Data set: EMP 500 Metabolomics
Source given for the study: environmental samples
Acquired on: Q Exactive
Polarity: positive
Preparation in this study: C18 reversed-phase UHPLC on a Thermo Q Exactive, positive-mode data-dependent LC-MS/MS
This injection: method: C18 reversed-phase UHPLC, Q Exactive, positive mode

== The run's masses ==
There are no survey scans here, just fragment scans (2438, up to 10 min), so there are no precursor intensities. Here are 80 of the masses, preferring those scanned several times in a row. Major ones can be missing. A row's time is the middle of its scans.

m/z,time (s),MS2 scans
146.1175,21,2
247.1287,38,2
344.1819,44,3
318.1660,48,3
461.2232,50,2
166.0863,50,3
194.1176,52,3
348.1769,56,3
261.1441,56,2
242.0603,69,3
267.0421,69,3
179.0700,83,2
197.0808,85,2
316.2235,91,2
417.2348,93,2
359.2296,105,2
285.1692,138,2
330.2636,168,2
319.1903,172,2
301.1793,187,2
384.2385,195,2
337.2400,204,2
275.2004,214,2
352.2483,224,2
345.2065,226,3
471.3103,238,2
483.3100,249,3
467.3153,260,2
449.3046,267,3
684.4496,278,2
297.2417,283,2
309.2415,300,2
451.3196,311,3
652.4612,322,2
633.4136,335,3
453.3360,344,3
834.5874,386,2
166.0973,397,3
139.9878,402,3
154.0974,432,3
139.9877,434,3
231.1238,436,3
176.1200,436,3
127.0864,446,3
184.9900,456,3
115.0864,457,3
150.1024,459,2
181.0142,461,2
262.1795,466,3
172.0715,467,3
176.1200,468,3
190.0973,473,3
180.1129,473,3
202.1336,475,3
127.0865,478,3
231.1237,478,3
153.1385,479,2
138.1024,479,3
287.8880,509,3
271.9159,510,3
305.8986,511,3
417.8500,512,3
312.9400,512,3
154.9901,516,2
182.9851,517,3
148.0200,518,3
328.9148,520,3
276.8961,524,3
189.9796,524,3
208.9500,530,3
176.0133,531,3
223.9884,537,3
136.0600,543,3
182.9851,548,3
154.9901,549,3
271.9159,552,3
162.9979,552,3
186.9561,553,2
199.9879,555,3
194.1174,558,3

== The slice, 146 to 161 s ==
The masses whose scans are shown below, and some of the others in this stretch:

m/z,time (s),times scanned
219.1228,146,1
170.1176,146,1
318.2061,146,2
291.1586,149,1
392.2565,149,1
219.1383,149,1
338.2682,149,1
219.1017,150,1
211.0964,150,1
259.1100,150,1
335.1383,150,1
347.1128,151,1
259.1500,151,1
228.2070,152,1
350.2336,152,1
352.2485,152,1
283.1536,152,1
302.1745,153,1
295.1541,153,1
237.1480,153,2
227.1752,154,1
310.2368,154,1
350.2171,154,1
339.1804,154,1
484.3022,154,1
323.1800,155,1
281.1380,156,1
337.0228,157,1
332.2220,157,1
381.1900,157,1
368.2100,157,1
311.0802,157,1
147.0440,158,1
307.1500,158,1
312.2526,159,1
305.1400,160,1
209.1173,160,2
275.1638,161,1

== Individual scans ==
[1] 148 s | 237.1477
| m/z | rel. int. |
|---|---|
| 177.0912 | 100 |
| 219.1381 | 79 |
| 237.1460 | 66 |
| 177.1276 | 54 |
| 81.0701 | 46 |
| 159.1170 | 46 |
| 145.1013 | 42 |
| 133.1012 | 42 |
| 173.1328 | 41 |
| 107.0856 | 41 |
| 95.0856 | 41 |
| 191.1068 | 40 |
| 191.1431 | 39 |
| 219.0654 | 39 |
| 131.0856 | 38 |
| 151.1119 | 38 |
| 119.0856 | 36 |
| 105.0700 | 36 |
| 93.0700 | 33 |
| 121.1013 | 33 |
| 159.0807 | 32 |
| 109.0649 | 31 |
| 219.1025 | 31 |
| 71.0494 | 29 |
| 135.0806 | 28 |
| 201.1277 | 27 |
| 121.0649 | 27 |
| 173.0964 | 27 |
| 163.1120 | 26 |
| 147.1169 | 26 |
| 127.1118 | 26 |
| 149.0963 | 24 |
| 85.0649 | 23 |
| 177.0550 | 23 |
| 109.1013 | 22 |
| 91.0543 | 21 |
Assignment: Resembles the [M+H]+ spectrum of parthenolide (C=C1C(=O)OC2C1CCC(C)=CCCC1(C)OC21, m/z 249.1485); the precursor differs by -C. Ion C14H21O3+, neutral C14H20O3. Treat the relationship as a lead only.
Peak assignments:
237.1460: C14H21O3+ precursor
219.1381: C14H19O2+ (loss of H2O)
201.1277: C14H17O+ (loss of 2 H2O)
191.1431: C13H19O+ (loss of CH2O2)
191.1068: C12H15O2+ (loss of C2H6O)
177.1276: C12H17O+ (loss of C2H4O2)
177.0912: C11H13O2+ (loss of C3H8O)
173.1328: C13H17+ (loss of CH2O2 + H2O)
173.0964: C12H13O+
163.1120: C11H15O+ (loss of C3H6O2)
159.0807: C11H11O+
149.0963: C10H13O+ (loss of C4H8O2)
135.0806: C9H11O+
131.0856: C10H11+
121.0649: C8H9O+
119.0856: C9H11+
109.1013: C8H13+
109.0649: C7H9O+
107.0856: C8H11+
105.0700: C8H9+
95.0856: C7H11+
93.0700: C7H9+
91.0543: C7H7+
81.0701: C6H9+

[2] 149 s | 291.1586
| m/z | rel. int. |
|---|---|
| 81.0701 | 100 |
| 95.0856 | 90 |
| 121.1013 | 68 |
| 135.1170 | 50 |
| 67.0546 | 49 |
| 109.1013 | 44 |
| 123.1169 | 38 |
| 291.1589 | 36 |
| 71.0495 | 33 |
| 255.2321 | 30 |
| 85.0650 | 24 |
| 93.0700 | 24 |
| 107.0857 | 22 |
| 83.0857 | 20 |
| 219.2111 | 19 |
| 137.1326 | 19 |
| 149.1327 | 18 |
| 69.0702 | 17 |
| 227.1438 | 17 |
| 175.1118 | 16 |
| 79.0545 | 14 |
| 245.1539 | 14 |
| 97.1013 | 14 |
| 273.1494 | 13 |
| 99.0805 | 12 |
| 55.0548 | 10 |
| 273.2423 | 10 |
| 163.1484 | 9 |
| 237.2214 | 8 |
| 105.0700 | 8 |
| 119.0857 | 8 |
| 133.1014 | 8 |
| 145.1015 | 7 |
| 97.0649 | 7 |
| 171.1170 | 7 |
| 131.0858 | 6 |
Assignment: Ion formula C17H23O4+; adduct and structure open. Confidence 0.98.
Peak assignments:
291.1589: C17H23O4+ precursor
273.1494: C17H21O3+ (loss of H2O)
245.1539: C16H21O2+ (loss of CH2O2)
227.1438: C16H19O+ (loss of CH2O2 + H2O)
175.1118: C12H15O+
171.1170: C13H15+
163.1484: C12H19+
149.1327: C11H17+
137.1326: C10H17+
131.0858: C10H11+
123.1169: C9H15+
119.0857: C9H11+
109.1013: C8H13+
107.0857: C8H11+
105.0700: C8H9+
99.0805: C6H11O+
97.1013: C7H13+
97.0649: C6H9O+
95.0856: C7H11+
93.0700: C7H9+
85.0650: C5H9O+
83.0857: C6H11+
81.0701: C6H9+
79.0545: C6H7+
71.0495: C4H7O+
69.0702: C5H9+
67.0546: C5H7+
55.0548: C4H7+

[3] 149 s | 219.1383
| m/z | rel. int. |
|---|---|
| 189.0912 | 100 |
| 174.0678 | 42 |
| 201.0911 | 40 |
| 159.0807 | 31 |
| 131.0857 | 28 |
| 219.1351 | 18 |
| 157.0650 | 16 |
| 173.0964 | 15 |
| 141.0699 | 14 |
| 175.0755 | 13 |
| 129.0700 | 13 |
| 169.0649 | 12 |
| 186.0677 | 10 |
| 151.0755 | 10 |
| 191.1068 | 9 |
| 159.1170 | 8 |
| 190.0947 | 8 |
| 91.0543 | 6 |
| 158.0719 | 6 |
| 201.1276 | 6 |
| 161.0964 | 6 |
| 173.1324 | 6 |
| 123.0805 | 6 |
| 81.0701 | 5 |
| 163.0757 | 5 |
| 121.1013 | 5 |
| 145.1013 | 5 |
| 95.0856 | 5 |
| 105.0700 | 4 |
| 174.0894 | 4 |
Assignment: Elutes with scan 1, and together they fit one molecule, C14H20O3, as [M+H]+ there and [M+H-H2O]+ here. The ion is then C14H19O2+.
Peak assignments:
201.1276: C14H17O+ (loss of H2O)
191.1068: C12H15O2+ (loss of C2H4)
189.0912: C12H13O2+ (loss of C2H6)
175.0755: C11H11O2+ (loss of C3H8)
173.1324: C13H17+ (loss of CH2O2)
173.0964: C12H13O+ (loss of C2H6O)
163.0757: C10H11O2+ (loss of C4H8)
161.0964: C11H13O+ (loss of C3H6O)
159.0807: C11H11O+ (loss of C3H8O)
157.0650: C11H9O+
151.0755: C9H11O2+ (loss of C5H8)
141.0699: C11H9+
131.0857: C10H11+ (loss of C4H8O2)
129.0700: C10H9+ (loss of C4H10O2)
123.0805: C8H11O+ (loss of C6H8O)
105.0700: C8H9+
95.0856: C7H11+
91.0543: C7H7+
81.0701: C6H9+

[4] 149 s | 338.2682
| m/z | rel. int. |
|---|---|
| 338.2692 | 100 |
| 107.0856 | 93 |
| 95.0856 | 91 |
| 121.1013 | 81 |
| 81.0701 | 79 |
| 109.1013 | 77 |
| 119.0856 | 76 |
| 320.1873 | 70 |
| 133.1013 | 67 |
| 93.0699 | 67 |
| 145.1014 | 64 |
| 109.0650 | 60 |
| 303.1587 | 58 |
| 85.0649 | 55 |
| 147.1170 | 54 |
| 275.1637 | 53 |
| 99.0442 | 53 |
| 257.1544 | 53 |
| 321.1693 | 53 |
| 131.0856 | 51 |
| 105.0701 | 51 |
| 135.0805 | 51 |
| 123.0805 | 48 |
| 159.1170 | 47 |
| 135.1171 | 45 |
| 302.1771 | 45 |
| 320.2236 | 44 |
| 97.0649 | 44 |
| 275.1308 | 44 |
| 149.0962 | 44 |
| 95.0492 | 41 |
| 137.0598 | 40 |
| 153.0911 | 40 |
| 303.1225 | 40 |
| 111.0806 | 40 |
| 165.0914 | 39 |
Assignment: Likely formula C20H32O3 ([M+NH4]+, ion C20H36NO3+). Confidence 0.97.
Peak assignments:
338.2692: C20H36NO3+ precursor
165.0914: C10H13O2+
153.0911: C9H13O2+
149.0962: C10H13O+
137.0598: C8H9O2+
135.0805: C9H11O+
131.0856: C10H11+
123.0805: C8H11O+
119.0856: C9H11+
111.0806: C7H11O+
109.1013: C8H13+
109.0650: C7H9O+
107.0856: C8H11+
105.0701: C8H9+
99.0442: C5H7O2+
97.0649: C6H9O+
95.0856: C7H11+
95.0492: C6H7O+
93.0699: C7H9+
85.0649: C5H9O+
81.0701: C6H9+

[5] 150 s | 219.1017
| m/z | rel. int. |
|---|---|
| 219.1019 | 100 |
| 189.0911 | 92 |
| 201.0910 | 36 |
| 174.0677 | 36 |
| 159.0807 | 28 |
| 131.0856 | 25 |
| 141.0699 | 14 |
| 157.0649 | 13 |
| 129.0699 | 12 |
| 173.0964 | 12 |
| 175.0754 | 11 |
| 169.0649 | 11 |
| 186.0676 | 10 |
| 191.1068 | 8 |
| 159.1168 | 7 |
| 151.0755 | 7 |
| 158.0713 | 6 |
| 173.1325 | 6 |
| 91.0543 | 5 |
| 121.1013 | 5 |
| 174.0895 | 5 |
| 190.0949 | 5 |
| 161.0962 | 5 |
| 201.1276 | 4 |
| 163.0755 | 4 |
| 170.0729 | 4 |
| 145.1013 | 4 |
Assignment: Ion formula C13H15O3+; adduct and structure open. Confidence 1.00.
Peak assignments:
219.1019: C13H15O3+ precursor
201.0910: C13H13O2+ (loss of H2O)
191.1068: C12H15O2+ (loss of CO)
189.0911: C12H13O2+ (loss of CH2O)
186.0676: C12H10O2+•
175.0754: C11H11O2+ (loss of C2H4O)
174.0677: C11H10O2+•
173.0964: C12H13O+ (loss of CH2O2)
169.0649: C12H9O+
163.0755: C10H11O2+ (loss of C3H4O)
161.0962: C11H13O+ (loss of C2H2O2)
159.0807: C11H11O+ (loss of C2H4O2)
157.0649: C11H9O+ (loss of C2H6O2)
151.0755: C9H11O2+ (loss of C4H4O)
141.0699: C11H9+ (loss of C2H6O3)
131.0856: C10H11+ (loss of C3H4O3)
129.0699: C10H9+ (loss of C3H6O3)
91.0543: C7H7+

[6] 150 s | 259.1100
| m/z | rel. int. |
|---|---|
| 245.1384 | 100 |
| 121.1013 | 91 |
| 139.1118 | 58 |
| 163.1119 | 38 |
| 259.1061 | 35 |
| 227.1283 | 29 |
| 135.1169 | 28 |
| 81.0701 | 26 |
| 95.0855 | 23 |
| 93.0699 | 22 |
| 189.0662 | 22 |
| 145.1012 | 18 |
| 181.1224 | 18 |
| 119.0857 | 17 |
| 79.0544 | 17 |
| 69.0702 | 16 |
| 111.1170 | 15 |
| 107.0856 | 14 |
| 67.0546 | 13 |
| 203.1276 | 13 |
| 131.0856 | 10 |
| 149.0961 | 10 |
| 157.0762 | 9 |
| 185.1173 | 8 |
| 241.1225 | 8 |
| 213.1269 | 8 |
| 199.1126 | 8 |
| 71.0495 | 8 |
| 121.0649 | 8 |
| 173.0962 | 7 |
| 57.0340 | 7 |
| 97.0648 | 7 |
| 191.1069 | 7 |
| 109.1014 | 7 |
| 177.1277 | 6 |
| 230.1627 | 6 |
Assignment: Low-mass fragments fit 131.0856 C10H11+, 121.0649 C8H9O+, 119.0857 C9H11+, 111.1170 C8H15+, 109.1014 C8H13+, 107.0856 C8H11+, 95.0855 C7H11+, 93.0699 C7H9+, 81.0701 C6H9+, 79.0544 C6H7+, 71.0495 C4H7O+, 69.0702 C5H9+, 67.0546 C5H7+, 57.0340 C3H5O+. No confident formula. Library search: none.

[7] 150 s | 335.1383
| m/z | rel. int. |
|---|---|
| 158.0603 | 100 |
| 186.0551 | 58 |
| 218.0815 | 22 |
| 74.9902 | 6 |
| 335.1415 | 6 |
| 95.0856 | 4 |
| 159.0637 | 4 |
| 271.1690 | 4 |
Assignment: Likely formula C20H18N2O3 ([M+H]+, ion C20H19N2O3+). Confidence 0.72.
Peak assignments:
335.1415: C20H19N2O3+ precursor
218.0815: C12H12NO3+
186.0551: C11H8NO2+
158.0603: C10H8NO+
95.0856: C7H11+

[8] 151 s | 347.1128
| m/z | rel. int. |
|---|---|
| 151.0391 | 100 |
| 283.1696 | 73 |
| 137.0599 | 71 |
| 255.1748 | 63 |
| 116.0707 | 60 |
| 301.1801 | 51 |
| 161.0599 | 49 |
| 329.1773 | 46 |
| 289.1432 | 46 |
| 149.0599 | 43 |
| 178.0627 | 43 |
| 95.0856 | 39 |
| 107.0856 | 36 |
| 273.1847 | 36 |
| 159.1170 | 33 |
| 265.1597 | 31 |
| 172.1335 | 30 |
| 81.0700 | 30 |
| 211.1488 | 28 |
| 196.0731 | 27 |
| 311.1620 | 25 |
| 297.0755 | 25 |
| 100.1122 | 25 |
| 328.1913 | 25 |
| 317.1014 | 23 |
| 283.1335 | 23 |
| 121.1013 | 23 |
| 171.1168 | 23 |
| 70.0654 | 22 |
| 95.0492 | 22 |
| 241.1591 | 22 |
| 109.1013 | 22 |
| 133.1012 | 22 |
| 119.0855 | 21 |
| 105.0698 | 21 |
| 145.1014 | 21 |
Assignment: Low-mass fragments fit 172.1335 C9H18NO2+, 171.1168 C13H15+, 119.0855 C9H11+, 116.0707 C5H10NO2+, 109.1013 C8H13+, 107.0856 C8H11+, 105.0698 C8H9+, 100.1122 C6H14N+, 95.0856 C7H11+, 81.0700 C6H9+, 70.0654 C4H8N+. Often a marker: 70.0654 (proline immonium); isomers are possible. No confident formula. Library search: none.

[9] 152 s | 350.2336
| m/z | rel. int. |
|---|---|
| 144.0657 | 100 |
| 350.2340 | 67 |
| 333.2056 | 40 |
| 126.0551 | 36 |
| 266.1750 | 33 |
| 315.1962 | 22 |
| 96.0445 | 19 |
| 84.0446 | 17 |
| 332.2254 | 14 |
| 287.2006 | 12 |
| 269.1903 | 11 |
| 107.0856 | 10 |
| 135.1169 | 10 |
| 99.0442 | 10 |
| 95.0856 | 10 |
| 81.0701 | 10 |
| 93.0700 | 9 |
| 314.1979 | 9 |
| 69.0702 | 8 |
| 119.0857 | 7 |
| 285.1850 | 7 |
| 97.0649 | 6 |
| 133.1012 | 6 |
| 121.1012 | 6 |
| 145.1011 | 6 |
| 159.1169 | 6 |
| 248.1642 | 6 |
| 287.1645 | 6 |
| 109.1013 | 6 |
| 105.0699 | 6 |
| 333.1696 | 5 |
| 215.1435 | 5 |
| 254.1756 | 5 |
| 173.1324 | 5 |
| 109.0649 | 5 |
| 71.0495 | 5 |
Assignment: Ion formula probably C20H32NO4+. Confidence 0.71.
Peak assignments:
350.2340: C20H32NO4+ precursor
333.2056: C20H29O4+ (loss of NH3)
315.1962: C20H27O3+ (loss of H2O + NH3)
287.2006: C19H27O2+ (loss of CH5NO2)
287.1645: C18H23O3+
285.1850: C19H25O2+
269.1903: C19H25O+
266.1750: C15H24NO3+ (loss of C5H8O)
254.1756: C14H24NO3+ (loss of C6H8O)
248.1642: C15H22NO2+
215.1435: C15H19O+
173.1324: C13H17+
119.0857: C9H11+
109.1013: C8H13+
109.0649: C7H9O+
107.0856: C8H11+
105.0699: C8H9+
99.0442: C5H7O2+
97.0649: C6H9O+
95.0856: C7H11+
93.0700: C7H9+
81.0701: C6H9+
71.0495: C4H7O+
69.0702: C5H9+

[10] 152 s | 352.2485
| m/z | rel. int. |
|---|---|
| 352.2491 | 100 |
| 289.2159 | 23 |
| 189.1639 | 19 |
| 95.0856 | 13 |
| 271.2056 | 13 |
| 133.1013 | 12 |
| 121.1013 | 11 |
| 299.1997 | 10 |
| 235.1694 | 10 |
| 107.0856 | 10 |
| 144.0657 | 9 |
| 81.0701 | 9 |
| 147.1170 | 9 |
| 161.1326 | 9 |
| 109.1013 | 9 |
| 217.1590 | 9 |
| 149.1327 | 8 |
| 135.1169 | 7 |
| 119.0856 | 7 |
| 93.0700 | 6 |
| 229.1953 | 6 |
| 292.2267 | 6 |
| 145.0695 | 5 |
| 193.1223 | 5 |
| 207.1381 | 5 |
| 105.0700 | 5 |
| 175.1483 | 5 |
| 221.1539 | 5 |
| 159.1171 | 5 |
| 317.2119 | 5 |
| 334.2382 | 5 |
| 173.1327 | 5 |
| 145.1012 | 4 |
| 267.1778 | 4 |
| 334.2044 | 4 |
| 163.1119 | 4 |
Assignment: Ion formula C20H34NO4+; adduct and structure open. Confidence 1.00.
Peak assignments:
352.2491: C20H34NO4+ precursor
334.2382: C20H32NO3+ (loss of H2O)
317.2119: C20H29O3+ (loss of H2O + NH3)
299.1997: C20H27O2+ (loss of 2 H2O + NH3)
292.2267: C18H30NO2+ (loss of C2H4O2)
289.2159: C19H29O2+ (loss of CH5NO2)
271.2056: C19H27O+
235.1694: C15H23O2+
229.1953: C17H25+
221.1539: C14H21O2+
217.1590: C15H21O+
207.1381: C13H19O2+
193.1223: C12H17O2+
189.1639: C14H21+
175.1483: C13H19+
173.1327: C13H17+
163.1119: C11H15O+
161.1326: C12H17+
149.1327: C11H17+
144.0657: C6H10NO3+
119.0856: C9H11+
109.1013: C8H13+
107.0856: C8H11+
105.0700: C8H9+
95.0856: C7H11+
93.0700: C7H9+
81.0701: C6H9+

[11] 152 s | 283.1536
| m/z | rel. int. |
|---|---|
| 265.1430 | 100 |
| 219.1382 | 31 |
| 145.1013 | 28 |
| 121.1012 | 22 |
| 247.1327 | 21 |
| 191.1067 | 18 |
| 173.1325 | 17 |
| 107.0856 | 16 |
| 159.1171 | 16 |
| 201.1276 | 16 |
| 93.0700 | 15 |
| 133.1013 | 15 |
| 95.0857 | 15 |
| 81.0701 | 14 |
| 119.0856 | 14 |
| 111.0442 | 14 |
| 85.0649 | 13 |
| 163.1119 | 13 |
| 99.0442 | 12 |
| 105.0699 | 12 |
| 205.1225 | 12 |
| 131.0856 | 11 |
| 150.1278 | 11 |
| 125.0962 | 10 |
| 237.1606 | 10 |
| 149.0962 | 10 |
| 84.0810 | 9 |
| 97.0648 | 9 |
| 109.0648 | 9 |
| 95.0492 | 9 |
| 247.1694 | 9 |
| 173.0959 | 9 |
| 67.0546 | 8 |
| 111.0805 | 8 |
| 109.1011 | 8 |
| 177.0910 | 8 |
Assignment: Ion formula C15H23O5+; adduct and structure open. Confidence 1.00.
Peak assignments:
265.1430: C15H21O4+ (loss of H2O)
247.1327: C15H19O3+ (loss of 2 H2O)
219.1382: C14H19O2+ (loss of CH2O2 + H2O)
205.1225: C13H17O2+ (loss of C2H6O3)
201.1276: C14H17O+
191.1067: C12H15O2+ (loss of C3H8O3)
177.0910: C11H13O2+
173.1325: C13H17+
173.0959: C12H13O+
163.1119: C11H15O+
149.0962: C10H13O+
131.0856: C10H11+
125.0962: C8H13O+
119.0856: C9H11+
111.0805: C7H11O+
111.0442: C6H7O2+
109.1011: C8H13+
109.0648: C7H9O+
107.0856: C8H11+
105.0699: C8H9+
99.0442: C5H7O2+
97.0648: C6H9O+
95.0857: C7H11+
95.0492: C6H7O+
93.0700: C7H9+
85.0649: C5H9O+
81.0701: C6H9+
67.0546: C5H7+

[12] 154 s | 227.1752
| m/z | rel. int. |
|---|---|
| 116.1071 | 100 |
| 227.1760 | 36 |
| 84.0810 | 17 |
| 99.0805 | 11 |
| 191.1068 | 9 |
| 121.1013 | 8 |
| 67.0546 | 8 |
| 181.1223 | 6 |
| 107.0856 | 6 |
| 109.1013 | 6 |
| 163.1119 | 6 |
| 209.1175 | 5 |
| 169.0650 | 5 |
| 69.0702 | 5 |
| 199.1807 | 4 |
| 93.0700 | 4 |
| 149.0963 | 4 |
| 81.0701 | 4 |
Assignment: Likely formula C12H22N2O2 ([M+H]+, ion C12H23N2O2+). Confidence 0.91.
Peak assignments:
227.1760: C12H23N2O2+ precursor
199.1807: C11H23N2O+ (loss of CO)
181.1223: C11H17O2+ (loss of CH6N2)
163.1119: C11H15O+
149.0963: C10H13O+
116.1071: C6H14NO+
109.1013: C8H13+
107.0856: C8H11+
99.0805: C6H11O+
93.0700: C7H9+
84.0810: C5H10N+
81.0701: C6H9+
69.0702: C5H9+
67.0546: C5H7+

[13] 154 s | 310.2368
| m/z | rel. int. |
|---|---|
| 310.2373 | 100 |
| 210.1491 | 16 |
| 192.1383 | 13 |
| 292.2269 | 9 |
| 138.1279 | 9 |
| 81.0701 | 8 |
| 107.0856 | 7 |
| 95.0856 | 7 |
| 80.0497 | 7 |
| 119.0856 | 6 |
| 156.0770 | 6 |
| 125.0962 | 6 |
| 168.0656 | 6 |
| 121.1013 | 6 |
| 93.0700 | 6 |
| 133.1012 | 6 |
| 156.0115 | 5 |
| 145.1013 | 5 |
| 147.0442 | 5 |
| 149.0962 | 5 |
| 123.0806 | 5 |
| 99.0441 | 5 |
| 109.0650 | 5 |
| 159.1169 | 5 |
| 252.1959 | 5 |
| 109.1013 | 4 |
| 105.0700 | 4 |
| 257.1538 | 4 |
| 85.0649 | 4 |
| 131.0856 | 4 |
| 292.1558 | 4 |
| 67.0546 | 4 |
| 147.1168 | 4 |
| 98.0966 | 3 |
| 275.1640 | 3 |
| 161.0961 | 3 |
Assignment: Ion formula C18H32NO3+; adduct and structure open. Confidence 0.94.
Peak assignments:
310.2373: C18H32NO3+ precursor
292.2269: C18H30NO2+ (loss of H2O)
252.1959: C15H26NO2+ (loss of C3H6O)
210.1491: C12H20NO2+
192.1383: C12H18NO+
168.0656: C8H10NO3+
161.0961: C11H13O+
149.0962: C10H13O+
147.0442: C9H7O2+
131.0856: C10H11+
125.0962: C8H13O+
123.0806: C8H11O+
119.0856: C9H11+
109.1013: C8H13+
109.0650: C7H9O+
107.0856: C8H11+
105.0700: C8H9+
99.0441: C5H7O2+
95.0856: C7H11+
93.0700: C7H9+
85.0649: C5H9O+
81.0701: C6H9+
67.0546: C5H7+

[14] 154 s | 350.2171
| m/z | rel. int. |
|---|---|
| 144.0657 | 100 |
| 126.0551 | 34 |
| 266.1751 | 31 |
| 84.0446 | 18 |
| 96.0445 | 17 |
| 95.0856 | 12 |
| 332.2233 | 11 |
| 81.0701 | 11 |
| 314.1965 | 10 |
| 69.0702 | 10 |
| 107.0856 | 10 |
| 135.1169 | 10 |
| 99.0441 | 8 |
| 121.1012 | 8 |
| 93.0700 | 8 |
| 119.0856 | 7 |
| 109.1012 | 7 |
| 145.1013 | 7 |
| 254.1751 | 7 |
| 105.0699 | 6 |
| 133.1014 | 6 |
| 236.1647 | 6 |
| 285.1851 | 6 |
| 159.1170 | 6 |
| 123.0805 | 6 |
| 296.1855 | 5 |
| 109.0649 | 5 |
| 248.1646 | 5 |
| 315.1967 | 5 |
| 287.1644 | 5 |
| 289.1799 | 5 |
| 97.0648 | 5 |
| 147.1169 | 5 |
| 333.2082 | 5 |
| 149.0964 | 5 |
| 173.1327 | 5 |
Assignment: Likely formula C16H31NO7 ([M+H]+, ion C16H32NO7+). Confidence 0.94.
Peak assignments:
314.1965: C16H28NO5+ (loss of 2 H2O)
296.1855: C16H26NO4+ (loss of 3 H2O)
266.1751: C15H24NO3+
254.1751: C14H24NO3+
248.1646: C15H22NO2+
236.1647: C14H22NO2+
173.1327: C13H17+
149.0964: C10H13O+
144.0657: C6H10NO3+
126.0551: C6H8NO2+
123.0805: C8H11O+
119.0856: C9H11+
109.1012: C8H13+
109.0649: C7H9O+
107.0856: C8H11+
105.0699: C8H9+
99.0441: C5H7O2+
97.0648: C6H9O+
96.0445: C5H6NO+
95.0856: C7H11+
93.0700: C7H9+
84.0446: C4H6NO+
81.0701: C6H9+
69.0702: C5H9+

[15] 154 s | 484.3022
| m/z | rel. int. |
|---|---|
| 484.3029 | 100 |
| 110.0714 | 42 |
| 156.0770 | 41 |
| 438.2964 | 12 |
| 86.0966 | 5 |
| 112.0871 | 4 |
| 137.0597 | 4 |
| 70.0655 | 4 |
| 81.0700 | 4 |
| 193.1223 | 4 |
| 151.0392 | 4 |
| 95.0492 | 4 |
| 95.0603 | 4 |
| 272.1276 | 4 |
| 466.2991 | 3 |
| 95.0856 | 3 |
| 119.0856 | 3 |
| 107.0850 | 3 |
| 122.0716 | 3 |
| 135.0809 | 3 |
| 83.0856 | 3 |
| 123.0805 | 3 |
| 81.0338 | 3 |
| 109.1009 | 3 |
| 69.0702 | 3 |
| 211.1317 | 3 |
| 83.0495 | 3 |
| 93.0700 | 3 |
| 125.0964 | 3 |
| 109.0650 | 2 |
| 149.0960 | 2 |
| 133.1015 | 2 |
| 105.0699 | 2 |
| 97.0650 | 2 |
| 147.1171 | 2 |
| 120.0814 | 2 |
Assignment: Likely formula C24H41N3O7 ([M+H]+, ion C24H42N3O7+). Confidence 0.75. Class: Carboxylic acids and derivatives. This scan alone may not settle the call.
Peak assignments:
484.3029: C24H42N3O7+ precursor
438.2964: C23H40N3O5+ (loss of CH2O2)
193.1223: C12H17O2+
156.0770: C6H10N3O2+
151.0392: C8H7O3+
149.0960: C10H13O+
137.0597: C8H9O2+
135.0809: C9H11O+
125.0964: C8H13O+
123.0805: C8H11O+
122.0716: C6H8N3+
120.0814: C8H10N+
119.0856: C9H11+
112.0871: C5H10N3+
110.0714: C5H8N3+
109.1009: C8H13+
109.0650: C7H9O+
107.0850: C8H11+
105.0699: C8H9+
97.0650: C6H9O+
95.0856: C7H11+
95.0603: C5H7N2+
95.0492: C6H7O+
93.0700: C7H9+
86.0966: C5H12N+
83.0856: C6H11+
83.0495: C5H7O+
81.0700: C6H9+
81.0338: C5H5O+
70.0655: C4H8N+
69.0702: C5H9+

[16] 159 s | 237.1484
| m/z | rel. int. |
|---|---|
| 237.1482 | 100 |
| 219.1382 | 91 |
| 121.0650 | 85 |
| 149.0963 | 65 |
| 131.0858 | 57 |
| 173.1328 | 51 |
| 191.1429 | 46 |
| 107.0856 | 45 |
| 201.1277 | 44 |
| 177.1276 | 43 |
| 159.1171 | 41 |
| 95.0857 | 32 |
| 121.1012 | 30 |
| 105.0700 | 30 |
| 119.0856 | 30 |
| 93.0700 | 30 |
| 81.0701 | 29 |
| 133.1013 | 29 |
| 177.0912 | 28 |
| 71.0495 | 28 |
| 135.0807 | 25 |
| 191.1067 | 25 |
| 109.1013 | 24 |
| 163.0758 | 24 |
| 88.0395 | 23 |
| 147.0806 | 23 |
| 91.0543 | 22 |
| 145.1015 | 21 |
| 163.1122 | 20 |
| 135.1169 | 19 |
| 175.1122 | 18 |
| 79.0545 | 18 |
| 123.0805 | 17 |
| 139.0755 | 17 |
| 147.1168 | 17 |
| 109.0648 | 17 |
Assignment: Likely formula C14H20O3 ([M+H]+, ion C14H21O3+). Confidence 0.88.
Peak assignments:
237.1482: C14H21O3+ precursor
219.1382: C14H19O2+ (loss of H2O)
201.1277: C14H17O+ (loss of 2 H2O)
191.1429: C13H19O+ (loss of CH2O2)
191.1067: C12H15O2+ (loss of C2H6O)
177.1276: C12H17O+ (loss of C2H4O2)
177.0912: C11H13O2+ (loss of C3H8O)
175.1122: C12H15O+ (loss of C2H6O2)
173.1328: C13H17+ (loss of CH2O2 + H2O)
163.1122: C11H15O+ (loss of C3H6O2)
163.0758: C10H11O2+ (loss of C4H10O)
149.0963: C10H13O+ (loss of C4H8O2)
147.0806: C10H11O+ (loss of C4H10O2)
139.0755: C8H11O2+ (loss of C6H10O)
135.0807: C9H11O+
131.0858: C10H11+
123.0805: C8H11O+
121.0650: C8H9O+
119.0856: C9H11+
109.1013: C8H13+
109.0648: C7H9O+
107.0856: C8H11+
105.0700: C8H9+
95.0857: C7H11+
93.0700: C7H9+
91.0543: C7H7+
81.0701: C6H9+
79.0545: C6H7+
71.0495: C4H7O+

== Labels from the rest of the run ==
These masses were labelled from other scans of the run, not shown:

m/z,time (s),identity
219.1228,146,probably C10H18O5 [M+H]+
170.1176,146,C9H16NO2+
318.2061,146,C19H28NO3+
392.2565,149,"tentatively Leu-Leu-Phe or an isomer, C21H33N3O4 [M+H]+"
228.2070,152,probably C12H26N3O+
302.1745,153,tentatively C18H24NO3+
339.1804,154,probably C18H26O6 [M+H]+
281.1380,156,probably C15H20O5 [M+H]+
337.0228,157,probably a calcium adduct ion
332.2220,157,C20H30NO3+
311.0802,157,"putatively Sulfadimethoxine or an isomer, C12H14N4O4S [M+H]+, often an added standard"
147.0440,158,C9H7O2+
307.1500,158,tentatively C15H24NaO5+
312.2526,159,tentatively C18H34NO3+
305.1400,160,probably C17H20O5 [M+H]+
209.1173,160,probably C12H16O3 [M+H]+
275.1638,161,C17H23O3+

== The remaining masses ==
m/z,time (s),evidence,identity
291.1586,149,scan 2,C17H23O4+
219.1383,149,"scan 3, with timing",probably [M+H-H2O]+ of the molecule that gives 237.1480 (C14H20O3)
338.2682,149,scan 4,probably C20H32O3 [M+NH4]+
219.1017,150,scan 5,C13H15O3+
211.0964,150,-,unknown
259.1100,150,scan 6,unknown
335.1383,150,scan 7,probably C20H18N2O3 [M+H]+
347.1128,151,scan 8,unknown
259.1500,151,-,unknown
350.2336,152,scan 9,tentatively C20H32NO4+
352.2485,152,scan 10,C20H34NO4+
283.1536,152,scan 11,C15H23O5+
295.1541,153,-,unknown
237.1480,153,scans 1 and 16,probably C14H20O3 [M+H]+
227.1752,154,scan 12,probably C12H22N2O2 [M+H]+
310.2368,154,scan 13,C18H32NO3+
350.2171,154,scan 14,probably C16H31NO7 [M+H]+
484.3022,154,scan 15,probably C24H41N3O7 [M+H]+
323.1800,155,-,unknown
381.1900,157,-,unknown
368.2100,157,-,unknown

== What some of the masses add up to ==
- At 153 s, 2 masses probably come from one molecule, C14H20O3: 237.1480 [M+H]+ and 219.1383 [M+H-H2O]+.